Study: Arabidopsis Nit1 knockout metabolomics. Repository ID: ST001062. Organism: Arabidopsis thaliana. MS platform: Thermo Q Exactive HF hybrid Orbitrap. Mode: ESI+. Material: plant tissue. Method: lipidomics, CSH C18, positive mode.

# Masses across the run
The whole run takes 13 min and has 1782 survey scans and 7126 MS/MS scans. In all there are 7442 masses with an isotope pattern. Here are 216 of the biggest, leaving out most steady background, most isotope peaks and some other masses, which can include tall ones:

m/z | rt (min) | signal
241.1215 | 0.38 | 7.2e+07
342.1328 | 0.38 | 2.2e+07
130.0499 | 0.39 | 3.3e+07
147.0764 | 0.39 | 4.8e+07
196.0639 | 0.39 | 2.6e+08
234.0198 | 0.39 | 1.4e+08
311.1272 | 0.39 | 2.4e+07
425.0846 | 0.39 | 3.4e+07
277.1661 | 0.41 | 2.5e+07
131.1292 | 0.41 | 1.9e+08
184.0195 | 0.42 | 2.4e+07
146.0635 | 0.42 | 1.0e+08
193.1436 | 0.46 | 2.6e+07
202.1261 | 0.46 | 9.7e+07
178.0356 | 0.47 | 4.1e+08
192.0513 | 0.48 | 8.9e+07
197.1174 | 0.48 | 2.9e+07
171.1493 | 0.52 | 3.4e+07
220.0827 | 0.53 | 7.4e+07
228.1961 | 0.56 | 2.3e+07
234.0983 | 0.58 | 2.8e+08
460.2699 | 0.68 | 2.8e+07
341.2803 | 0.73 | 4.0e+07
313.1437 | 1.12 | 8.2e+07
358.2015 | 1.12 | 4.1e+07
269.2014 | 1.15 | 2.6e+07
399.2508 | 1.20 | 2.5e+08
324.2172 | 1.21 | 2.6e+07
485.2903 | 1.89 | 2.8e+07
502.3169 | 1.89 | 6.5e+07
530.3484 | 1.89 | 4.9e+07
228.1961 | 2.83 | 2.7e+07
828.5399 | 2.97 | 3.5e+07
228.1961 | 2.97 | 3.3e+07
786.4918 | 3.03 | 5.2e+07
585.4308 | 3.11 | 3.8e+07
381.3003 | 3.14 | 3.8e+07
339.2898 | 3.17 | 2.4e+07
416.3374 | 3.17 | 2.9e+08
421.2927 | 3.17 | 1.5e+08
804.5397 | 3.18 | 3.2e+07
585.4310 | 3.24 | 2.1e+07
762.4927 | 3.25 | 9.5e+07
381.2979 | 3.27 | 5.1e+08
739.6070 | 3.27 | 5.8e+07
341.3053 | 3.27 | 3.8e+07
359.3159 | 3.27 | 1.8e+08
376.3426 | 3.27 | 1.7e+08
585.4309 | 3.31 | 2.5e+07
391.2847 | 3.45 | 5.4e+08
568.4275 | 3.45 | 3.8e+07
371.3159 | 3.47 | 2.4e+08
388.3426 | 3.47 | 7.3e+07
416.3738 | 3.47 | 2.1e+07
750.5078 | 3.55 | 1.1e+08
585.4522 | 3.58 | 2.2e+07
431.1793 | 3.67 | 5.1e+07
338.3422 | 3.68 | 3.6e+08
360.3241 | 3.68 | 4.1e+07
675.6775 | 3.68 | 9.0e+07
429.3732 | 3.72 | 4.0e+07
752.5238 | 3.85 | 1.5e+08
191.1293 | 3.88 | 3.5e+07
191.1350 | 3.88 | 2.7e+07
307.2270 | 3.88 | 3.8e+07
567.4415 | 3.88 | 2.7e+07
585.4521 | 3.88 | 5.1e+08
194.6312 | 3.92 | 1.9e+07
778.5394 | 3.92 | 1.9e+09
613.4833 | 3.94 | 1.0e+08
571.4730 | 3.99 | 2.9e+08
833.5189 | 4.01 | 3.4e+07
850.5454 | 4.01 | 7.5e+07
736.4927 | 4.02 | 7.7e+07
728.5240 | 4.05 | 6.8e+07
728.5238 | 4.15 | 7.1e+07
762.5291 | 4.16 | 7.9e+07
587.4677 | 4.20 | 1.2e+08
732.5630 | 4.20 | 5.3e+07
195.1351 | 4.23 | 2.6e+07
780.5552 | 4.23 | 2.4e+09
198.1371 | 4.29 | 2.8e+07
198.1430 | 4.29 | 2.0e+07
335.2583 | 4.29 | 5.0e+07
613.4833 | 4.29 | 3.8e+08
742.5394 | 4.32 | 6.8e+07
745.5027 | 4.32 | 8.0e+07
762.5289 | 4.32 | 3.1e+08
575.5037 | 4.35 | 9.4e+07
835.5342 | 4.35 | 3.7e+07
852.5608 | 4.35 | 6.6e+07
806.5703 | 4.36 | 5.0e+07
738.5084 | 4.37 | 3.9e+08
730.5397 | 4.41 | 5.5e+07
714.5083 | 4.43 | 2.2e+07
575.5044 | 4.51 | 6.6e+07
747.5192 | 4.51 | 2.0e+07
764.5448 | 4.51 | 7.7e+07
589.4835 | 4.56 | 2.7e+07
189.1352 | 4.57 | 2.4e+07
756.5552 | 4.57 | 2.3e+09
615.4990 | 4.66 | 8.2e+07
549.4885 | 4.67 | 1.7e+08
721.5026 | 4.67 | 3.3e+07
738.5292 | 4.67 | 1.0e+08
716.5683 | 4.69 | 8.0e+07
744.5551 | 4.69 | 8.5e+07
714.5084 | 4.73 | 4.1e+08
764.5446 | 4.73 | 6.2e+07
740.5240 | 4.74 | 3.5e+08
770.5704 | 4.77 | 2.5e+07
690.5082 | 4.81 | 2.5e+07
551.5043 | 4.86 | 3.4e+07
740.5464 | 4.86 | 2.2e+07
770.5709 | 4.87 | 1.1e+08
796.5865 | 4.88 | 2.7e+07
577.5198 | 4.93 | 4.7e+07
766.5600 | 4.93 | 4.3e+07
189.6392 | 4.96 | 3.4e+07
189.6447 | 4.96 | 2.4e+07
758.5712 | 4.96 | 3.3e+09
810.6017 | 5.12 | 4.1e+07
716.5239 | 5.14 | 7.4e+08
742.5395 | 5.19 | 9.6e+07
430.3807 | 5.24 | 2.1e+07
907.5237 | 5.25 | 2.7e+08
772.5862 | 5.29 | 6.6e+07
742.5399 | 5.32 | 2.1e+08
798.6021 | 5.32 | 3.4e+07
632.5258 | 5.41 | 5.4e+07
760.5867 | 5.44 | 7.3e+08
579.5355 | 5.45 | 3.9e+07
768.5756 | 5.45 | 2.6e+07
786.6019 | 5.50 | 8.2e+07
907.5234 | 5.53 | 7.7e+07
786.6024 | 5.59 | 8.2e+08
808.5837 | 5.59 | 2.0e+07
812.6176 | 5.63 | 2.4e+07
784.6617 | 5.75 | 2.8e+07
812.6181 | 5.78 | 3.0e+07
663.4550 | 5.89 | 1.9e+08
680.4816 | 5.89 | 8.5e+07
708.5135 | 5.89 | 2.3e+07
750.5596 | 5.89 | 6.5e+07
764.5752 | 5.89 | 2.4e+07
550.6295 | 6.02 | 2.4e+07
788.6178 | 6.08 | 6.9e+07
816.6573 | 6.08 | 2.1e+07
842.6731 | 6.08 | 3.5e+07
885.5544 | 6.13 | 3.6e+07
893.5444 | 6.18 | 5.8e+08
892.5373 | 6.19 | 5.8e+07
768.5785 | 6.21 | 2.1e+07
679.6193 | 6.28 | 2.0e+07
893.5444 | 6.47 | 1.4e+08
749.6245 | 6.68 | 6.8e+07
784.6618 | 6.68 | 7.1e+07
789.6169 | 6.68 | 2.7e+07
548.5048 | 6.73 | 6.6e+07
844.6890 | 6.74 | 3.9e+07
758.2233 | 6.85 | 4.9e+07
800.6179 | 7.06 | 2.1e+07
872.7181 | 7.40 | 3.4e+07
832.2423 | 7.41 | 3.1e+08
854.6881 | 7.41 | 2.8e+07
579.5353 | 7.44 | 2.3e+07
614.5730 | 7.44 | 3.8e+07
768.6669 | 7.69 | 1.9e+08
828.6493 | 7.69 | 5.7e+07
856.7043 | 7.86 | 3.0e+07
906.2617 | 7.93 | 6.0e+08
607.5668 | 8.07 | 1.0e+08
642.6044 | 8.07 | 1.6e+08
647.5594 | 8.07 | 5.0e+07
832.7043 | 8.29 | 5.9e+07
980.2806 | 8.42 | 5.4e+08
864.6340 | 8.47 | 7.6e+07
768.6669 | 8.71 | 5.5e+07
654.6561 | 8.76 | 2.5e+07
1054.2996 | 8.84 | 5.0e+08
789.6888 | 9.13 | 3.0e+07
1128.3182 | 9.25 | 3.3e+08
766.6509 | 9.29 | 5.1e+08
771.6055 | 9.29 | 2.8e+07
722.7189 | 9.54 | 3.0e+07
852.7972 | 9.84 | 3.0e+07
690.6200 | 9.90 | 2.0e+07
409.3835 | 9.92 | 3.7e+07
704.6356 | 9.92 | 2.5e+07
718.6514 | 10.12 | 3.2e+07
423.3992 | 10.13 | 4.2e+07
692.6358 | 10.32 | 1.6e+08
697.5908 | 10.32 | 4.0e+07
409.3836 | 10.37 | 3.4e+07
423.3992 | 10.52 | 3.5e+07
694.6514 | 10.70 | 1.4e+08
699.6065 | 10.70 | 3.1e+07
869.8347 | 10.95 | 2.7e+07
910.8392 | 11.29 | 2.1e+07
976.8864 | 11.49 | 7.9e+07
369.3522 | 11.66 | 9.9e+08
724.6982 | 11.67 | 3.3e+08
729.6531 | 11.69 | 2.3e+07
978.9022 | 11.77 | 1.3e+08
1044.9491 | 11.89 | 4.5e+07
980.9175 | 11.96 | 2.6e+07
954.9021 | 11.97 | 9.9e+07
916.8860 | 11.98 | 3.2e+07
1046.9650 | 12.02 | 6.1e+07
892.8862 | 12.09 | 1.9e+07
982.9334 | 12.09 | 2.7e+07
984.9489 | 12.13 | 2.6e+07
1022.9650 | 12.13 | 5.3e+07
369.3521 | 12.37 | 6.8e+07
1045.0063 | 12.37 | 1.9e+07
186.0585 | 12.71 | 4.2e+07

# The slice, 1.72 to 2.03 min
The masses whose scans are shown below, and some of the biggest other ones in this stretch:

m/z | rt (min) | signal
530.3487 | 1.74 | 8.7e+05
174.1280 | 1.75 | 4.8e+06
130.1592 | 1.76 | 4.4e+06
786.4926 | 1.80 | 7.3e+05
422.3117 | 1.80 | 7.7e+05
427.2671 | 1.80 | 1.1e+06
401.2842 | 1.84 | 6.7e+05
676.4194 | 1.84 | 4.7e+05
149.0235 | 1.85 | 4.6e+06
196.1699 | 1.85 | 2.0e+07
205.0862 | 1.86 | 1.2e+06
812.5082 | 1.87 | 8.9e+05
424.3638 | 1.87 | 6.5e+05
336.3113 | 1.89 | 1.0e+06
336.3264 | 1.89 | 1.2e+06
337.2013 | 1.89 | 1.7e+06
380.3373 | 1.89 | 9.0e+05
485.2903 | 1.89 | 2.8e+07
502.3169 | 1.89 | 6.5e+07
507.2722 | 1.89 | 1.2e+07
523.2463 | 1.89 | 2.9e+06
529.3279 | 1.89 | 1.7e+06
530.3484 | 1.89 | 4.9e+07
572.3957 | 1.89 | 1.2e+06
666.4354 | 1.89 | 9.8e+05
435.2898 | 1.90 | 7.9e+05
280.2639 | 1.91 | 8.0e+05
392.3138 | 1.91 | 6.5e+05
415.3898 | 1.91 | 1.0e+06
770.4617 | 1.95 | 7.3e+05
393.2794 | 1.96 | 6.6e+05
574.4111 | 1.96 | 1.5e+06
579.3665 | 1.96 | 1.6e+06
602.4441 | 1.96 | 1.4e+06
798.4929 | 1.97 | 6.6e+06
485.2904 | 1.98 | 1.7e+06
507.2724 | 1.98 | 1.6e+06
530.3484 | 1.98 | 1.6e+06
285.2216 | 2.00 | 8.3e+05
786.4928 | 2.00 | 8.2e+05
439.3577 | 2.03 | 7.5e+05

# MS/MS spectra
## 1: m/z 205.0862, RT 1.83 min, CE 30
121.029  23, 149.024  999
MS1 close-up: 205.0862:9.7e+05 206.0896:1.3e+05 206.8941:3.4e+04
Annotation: The ion is C12H13O3+. May be an in-source fragment. Estimated probability 0.96.
Fragment ions:
- 149.024 = C8H5O3+ (loss of C4H8)

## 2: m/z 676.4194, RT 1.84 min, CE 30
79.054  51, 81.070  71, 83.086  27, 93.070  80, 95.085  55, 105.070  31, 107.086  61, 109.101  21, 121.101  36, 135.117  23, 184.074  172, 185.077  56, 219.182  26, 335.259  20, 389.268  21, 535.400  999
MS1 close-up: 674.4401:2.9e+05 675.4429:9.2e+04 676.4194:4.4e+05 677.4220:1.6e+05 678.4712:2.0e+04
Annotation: The ion is C34H63NO10P+. Estimated probability 0.90.
Fragment ions:
- 79.054 = C6H7+
- 81.070 = C6H9+
- 93.070 = C7H9+
- 95.085 = C7H11+
- 107.086 = C8H11+
- 184.074 = C5H15NO4P+
- 535.400 = C32H55O6+

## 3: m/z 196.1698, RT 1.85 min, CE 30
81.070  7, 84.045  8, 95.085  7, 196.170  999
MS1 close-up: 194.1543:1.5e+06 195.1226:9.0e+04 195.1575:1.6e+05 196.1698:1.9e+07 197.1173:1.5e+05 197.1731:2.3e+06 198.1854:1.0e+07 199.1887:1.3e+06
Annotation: The ion is C12H22NO+. Estimated probability 1.00.
Fragment ions:
- 81.070 = C6H9+
- 84.045 = C4H6NO+
- 95.085 = C7H11+
- 196.170 = precursor

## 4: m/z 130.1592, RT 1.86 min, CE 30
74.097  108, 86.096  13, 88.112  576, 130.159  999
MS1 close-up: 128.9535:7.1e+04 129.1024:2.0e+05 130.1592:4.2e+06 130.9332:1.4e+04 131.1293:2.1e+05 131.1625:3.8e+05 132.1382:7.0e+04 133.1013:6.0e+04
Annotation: The ion is C8H20N+. Estimated probability 1.00. Likely class: Organonitrogen compounds.
Fragment ions:
- 74.097 = C4H12N+ (loss of C4H8)
- 88.112 = C5H14N+ (loss of C3H6)
- 130.159 = precursor

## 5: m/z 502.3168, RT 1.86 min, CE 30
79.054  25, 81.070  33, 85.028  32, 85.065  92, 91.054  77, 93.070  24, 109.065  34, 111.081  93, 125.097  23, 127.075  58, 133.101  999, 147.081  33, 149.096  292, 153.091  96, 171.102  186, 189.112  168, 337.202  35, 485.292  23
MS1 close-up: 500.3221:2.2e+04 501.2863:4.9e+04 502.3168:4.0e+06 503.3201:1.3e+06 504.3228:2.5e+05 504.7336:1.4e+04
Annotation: [M+NH4]+ of C29H40O6; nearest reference CCCc1ccc(C2OC(C(O)CO)C3OC(c4ccc(CCC)cc4)OC(CCC)C3O2)cc1, or a close isomer.
Fragment ions:
- 79.054 = C6H7+
- 85.065 = C5H9O+
- 91.054 = C7H7+
- 109.065 = C7H9O+
- 133.101 = C10H13+
- 147.081 = C10H11O+
- 149.096 = C10H13O+
- 153.091 = C9H13O2+
- 171.102 = C9H15O3+
- 189.112 = C9H17O4+
- 485.292 = C29H41O6+ (loss of NH3)

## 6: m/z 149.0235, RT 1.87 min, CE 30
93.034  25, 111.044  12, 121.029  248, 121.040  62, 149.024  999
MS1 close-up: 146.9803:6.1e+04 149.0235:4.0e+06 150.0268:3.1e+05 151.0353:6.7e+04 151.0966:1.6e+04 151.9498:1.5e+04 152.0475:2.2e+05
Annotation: The ion is C8H5O3+. Estimated probability 1.00.
Fragment ions:
- 93.034 = C6H5O+ (loss of C2O2)
- 121.029 = C7H5O2+ (loss of CO)
- 149.024 = precursor

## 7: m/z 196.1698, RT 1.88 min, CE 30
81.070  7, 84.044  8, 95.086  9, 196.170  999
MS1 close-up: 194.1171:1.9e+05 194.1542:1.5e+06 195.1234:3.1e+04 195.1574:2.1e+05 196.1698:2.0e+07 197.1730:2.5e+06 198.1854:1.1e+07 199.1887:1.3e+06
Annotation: The ion is C12H22NO+. Estimated probability 1.00.
Fragment ions:
- 81.070 = C6H9+
- 84.044 = C4H6NO+
- 95.086 = C7H11+
- 196.170 = precursor

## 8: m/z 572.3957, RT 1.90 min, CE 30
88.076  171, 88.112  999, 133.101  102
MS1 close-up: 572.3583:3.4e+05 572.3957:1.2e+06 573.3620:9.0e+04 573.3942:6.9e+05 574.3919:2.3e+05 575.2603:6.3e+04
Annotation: Level 4: C34H54NO6+.
Fragment ions:
- 133.101 = C10H13+

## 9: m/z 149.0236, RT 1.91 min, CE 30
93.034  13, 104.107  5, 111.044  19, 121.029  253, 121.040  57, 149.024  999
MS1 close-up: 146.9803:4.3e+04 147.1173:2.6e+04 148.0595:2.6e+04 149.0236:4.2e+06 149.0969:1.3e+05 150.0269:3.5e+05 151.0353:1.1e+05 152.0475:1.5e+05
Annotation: The ion is C8H5O3+. Estimated probability 1.00.
Fragment ions:
- 93.034 = C6H5O+ (loss of C2O2)
- 121.029 = C7H5O2+ (loss of CO)
- 149.024 = precursor

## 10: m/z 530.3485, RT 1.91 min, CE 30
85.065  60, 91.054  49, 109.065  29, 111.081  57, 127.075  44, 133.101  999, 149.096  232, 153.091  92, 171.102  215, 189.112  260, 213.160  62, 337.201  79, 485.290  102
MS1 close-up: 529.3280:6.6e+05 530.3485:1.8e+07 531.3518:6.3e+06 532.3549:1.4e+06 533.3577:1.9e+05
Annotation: The ion is C31H48NO6+. Estimated probability 0.97. Likely class: Benzene and substituted derivatives.
Fragment ions:
- 85.065 = C5H9O+
- 91.054 = C7H7+
- 111.081 = C7H11O+
- 127.075 = C7H11O2+
- 133.101 = C10H13+
- 149.096 = C10H13O+
- 153.091 = C9H13O2+
- 171.102 = C9H15O3+
- 189.112 = C9H17O4+
- 337.201 = C19H29O5+
- 485.290 = C29H41O6+ (loss of C2H7N)

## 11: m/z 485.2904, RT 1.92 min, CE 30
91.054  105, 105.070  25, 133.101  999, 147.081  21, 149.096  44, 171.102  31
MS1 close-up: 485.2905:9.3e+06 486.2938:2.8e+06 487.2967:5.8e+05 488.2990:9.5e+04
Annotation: Elutes with scan 5, and the two masses fit one molecule, C29H40O6, as [M+NH4]+ there and [M+H]+ here. Level 3: C29H40O6 | [M+H]+ | CCCc1ccc(C2OC(C(O)CO)C3OC(c4ccc(CCC)cc4)OC(CCC)C3O2)cc1 or isomer.
Fragment ions:
- 91.054 = C7H7+
- 105.070 = C8H9+
- 133.101 = C10H13+
- 147.081 = C10H11O+
- 149.096 = C10H13O+

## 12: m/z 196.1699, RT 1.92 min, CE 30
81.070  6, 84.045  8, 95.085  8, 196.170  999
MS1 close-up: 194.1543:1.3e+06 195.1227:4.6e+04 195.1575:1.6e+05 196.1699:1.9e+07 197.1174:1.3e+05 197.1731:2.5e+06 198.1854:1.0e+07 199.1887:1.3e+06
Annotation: The ion is C12H22NO+. Estimated probability 1.00.
Fragment ions:
- 81.070 = C6H9+
- 84.045 = C4H6NO+
- 95.085 = C7H11+
- 196.170 = precursor

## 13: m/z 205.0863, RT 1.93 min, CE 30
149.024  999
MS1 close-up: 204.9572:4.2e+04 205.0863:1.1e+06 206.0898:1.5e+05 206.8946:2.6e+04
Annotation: The ion is C12H13O3+. May be an in-source fragment. Estimated probability 0.98.
Fragment ions:
- 149.024 = C8H5O3+ (loss of C4H8)

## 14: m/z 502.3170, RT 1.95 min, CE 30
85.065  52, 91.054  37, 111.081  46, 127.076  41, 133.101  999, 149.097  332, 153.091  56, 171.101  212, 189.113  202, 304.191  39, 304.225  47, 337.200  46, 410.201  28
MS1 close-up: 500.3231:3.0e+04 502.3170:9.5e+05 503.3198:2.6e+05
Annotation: C29H40O6, [M+NH4]+: CCCc1ccc(C2OC(C(O)CO)C3OC(c4ccc(CCC)cc4)OC(CCC)C3O2)cc1 or an isomer (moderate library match). Belongs to Benzenoids > Benzene and substituted derivatives.
Fragment ions:
- 85.065 = C5H9O+
- 91.054 = C7H7+
- 133.101 = C10H13+
- 149.097 = C10H13O+
- 153.091 = C9H13O2+
- 171.101 = C9H15O3+
- 189.113 = C9H17O4+

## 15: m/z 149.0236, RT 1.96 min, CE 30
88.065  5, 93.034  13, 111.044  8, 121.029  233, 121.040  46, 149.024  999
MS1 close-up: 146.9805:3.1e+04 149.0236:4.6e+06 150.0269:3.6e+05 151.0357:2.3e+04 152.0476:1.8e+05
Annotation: The ion is C8H5O3+. Estimated probability 1.00.
Fragment ions:
- 93.034 = C6H5O+ (loss of C2O2)
- 121.029 = C7H5O2+ (loss of CO)
- 149.024 = precursor

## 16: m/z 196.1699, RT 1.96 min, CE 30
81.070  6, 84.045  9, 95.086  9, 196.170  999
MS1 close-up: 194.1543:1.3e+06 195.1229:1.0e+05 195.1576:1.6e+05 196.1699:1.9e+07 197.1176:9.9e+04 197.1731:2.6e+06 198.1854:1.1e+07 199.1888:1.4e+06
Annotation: The ion is C12H22NO+. Estimated probability 1.00.
Fragment ions:
- 81.070 = C6H9+
- 84.045 = C4H6NO+
- 95.086 = C7H11+
- 196.170 = precursor

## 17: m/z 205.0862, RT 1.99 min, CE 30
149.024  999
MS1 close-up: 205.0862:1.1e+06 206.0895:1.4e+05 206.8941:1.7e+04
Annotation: The ion is C12H13O3+. May be an in-source fragment. Estimated probability 0.99.
Fragment ions:
- 149.024 = C8H5O3+ (loss of C4H8)

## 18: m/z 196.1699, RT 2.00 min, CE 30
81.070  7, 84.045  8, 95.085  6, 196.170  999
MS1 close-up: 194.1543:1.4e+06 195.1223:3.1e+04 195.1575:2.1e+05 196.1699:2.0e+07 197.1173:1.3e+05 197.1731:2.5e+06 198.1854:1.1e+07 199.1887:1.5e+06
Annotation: The ion is C12H22NO+. Estimated probability 1.00.
Fragment ions:
- 81.070 = C6H9+
- 84.045 = C4H6NO+
- 95.085 = C7H11+
- 196.170 = precursor

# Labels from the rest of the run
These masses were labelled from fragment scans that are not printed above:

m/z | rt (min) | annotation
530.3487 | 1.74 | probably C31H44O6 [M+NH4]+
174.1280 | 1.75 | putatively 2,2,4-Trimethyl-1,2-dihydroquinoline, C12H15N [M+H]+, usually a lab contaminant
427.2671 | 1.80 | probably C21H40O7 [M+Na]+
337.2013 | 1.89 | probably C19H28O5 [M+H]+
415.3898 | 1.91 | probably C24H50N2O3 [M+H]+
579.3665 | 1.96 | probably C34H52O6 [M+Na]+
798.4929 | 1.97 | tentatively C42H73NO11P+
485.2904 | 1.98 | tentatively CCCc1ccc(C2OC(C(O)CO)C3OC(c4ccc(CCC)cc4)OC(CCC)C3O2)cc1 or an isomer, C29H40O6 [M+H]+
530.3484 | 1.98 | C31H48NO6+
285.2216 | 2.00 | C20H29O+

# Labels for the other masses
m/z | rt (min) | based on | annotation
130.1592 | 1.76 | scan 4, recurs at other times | C8H20N+ (perhaps background, or a peak's tail)
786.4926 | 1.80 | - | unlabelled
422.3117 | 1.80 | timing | probably [M+NH4]+ of the molecule that gives 427.2671 (C21H40O7)
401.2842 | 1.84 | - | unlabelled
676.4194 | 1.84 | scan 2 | C34H63NO10P+
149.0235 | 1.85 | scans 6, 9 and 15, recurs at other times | C8H5O3+ (perhaps background, or a peak's tail)
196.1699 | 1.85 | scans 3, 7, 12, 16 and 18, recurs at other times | C12H22NO+ (perhaps background, or a peak's tail)
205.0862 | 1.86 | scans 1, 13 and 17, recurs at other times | C12H13O3+ (perhaps background, or a peak's tail)
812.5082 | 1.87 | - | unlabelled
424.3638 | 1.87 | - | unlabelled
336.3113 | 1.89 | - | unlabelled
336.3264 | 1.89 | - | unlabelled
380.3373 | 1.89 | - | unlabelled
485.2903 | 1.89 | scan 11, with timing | probably [M+H]+ of the molecule that gives 502.3169 (C29H40O6)
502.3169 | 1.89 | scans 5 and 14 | tentatively CCCc1ccc(C2OC(C(O)CO)C3OC(c4ccc(CCC)cc4)OC(CCC)C3O2)cc1 or an isomer, C29H40O6 [M+NH4]+
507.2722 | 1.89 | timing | probably [M+Na]+ of the molecule that gives 502.3169 (C29H40O6)
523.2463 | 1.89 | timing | probably [M+K]+ of the molecule that gives 502.3169 (C29H40O6)
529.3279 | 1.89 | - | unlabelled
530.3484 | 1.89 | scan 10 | C31H48NO6+
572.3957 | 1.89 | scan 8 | C34H54NO6+
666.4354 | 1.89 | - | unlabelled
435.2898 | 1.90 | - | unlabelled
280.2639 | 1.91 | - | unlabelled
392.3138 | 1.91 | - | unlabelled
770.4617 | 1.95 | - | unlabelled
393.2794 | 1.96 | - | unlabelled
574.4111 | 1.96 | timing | probably [M+NH4]+ of the molecule that gives 579.3665 (C34H52O6)
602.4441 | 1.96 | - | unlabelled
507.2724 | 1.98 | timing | probably [M+Na]+ of the molecule that gives 485.2904 (C29H40O6)
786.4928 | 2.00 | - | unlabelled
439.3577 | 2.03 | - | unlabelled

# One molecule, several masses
- At 1.80 min, 2 masses probably come from one molecule, C21H40O7: 427.2671 [M+Na]+ and 422.3117 [M+NH4]+.
- At 1.89 min, 4 masses probably come from one molecule, tentatively CCCc1ccc(C2OC(C(O)CO)C3OC(c4ccc(CCC)cc4)OC(CCC)C3O2)cc1 or an isomer (C29H40O6): 502.3169 [M+NH4]+, 485.2903 [M+H]+, 507.2722 [M+Na]+ and 523.2463 [M+K]+.
- At 1.96 min, 2 masses probably come from one molecule, C34H52O6: 579.3665 [M+Na]+ and 574.4111 [M+NH4]+.
- At 1.98 min, 2 masses probably come from one molecule, tentatively CCCc1ccc(C2OC(C(O)CO)C3OC(c4ccc(CCC)cc4)OC(CCC)C3O2)cc1 or an isomer (C29H40O6): 485.2904 [M+H]+ and 507.2724 [M+Na]+.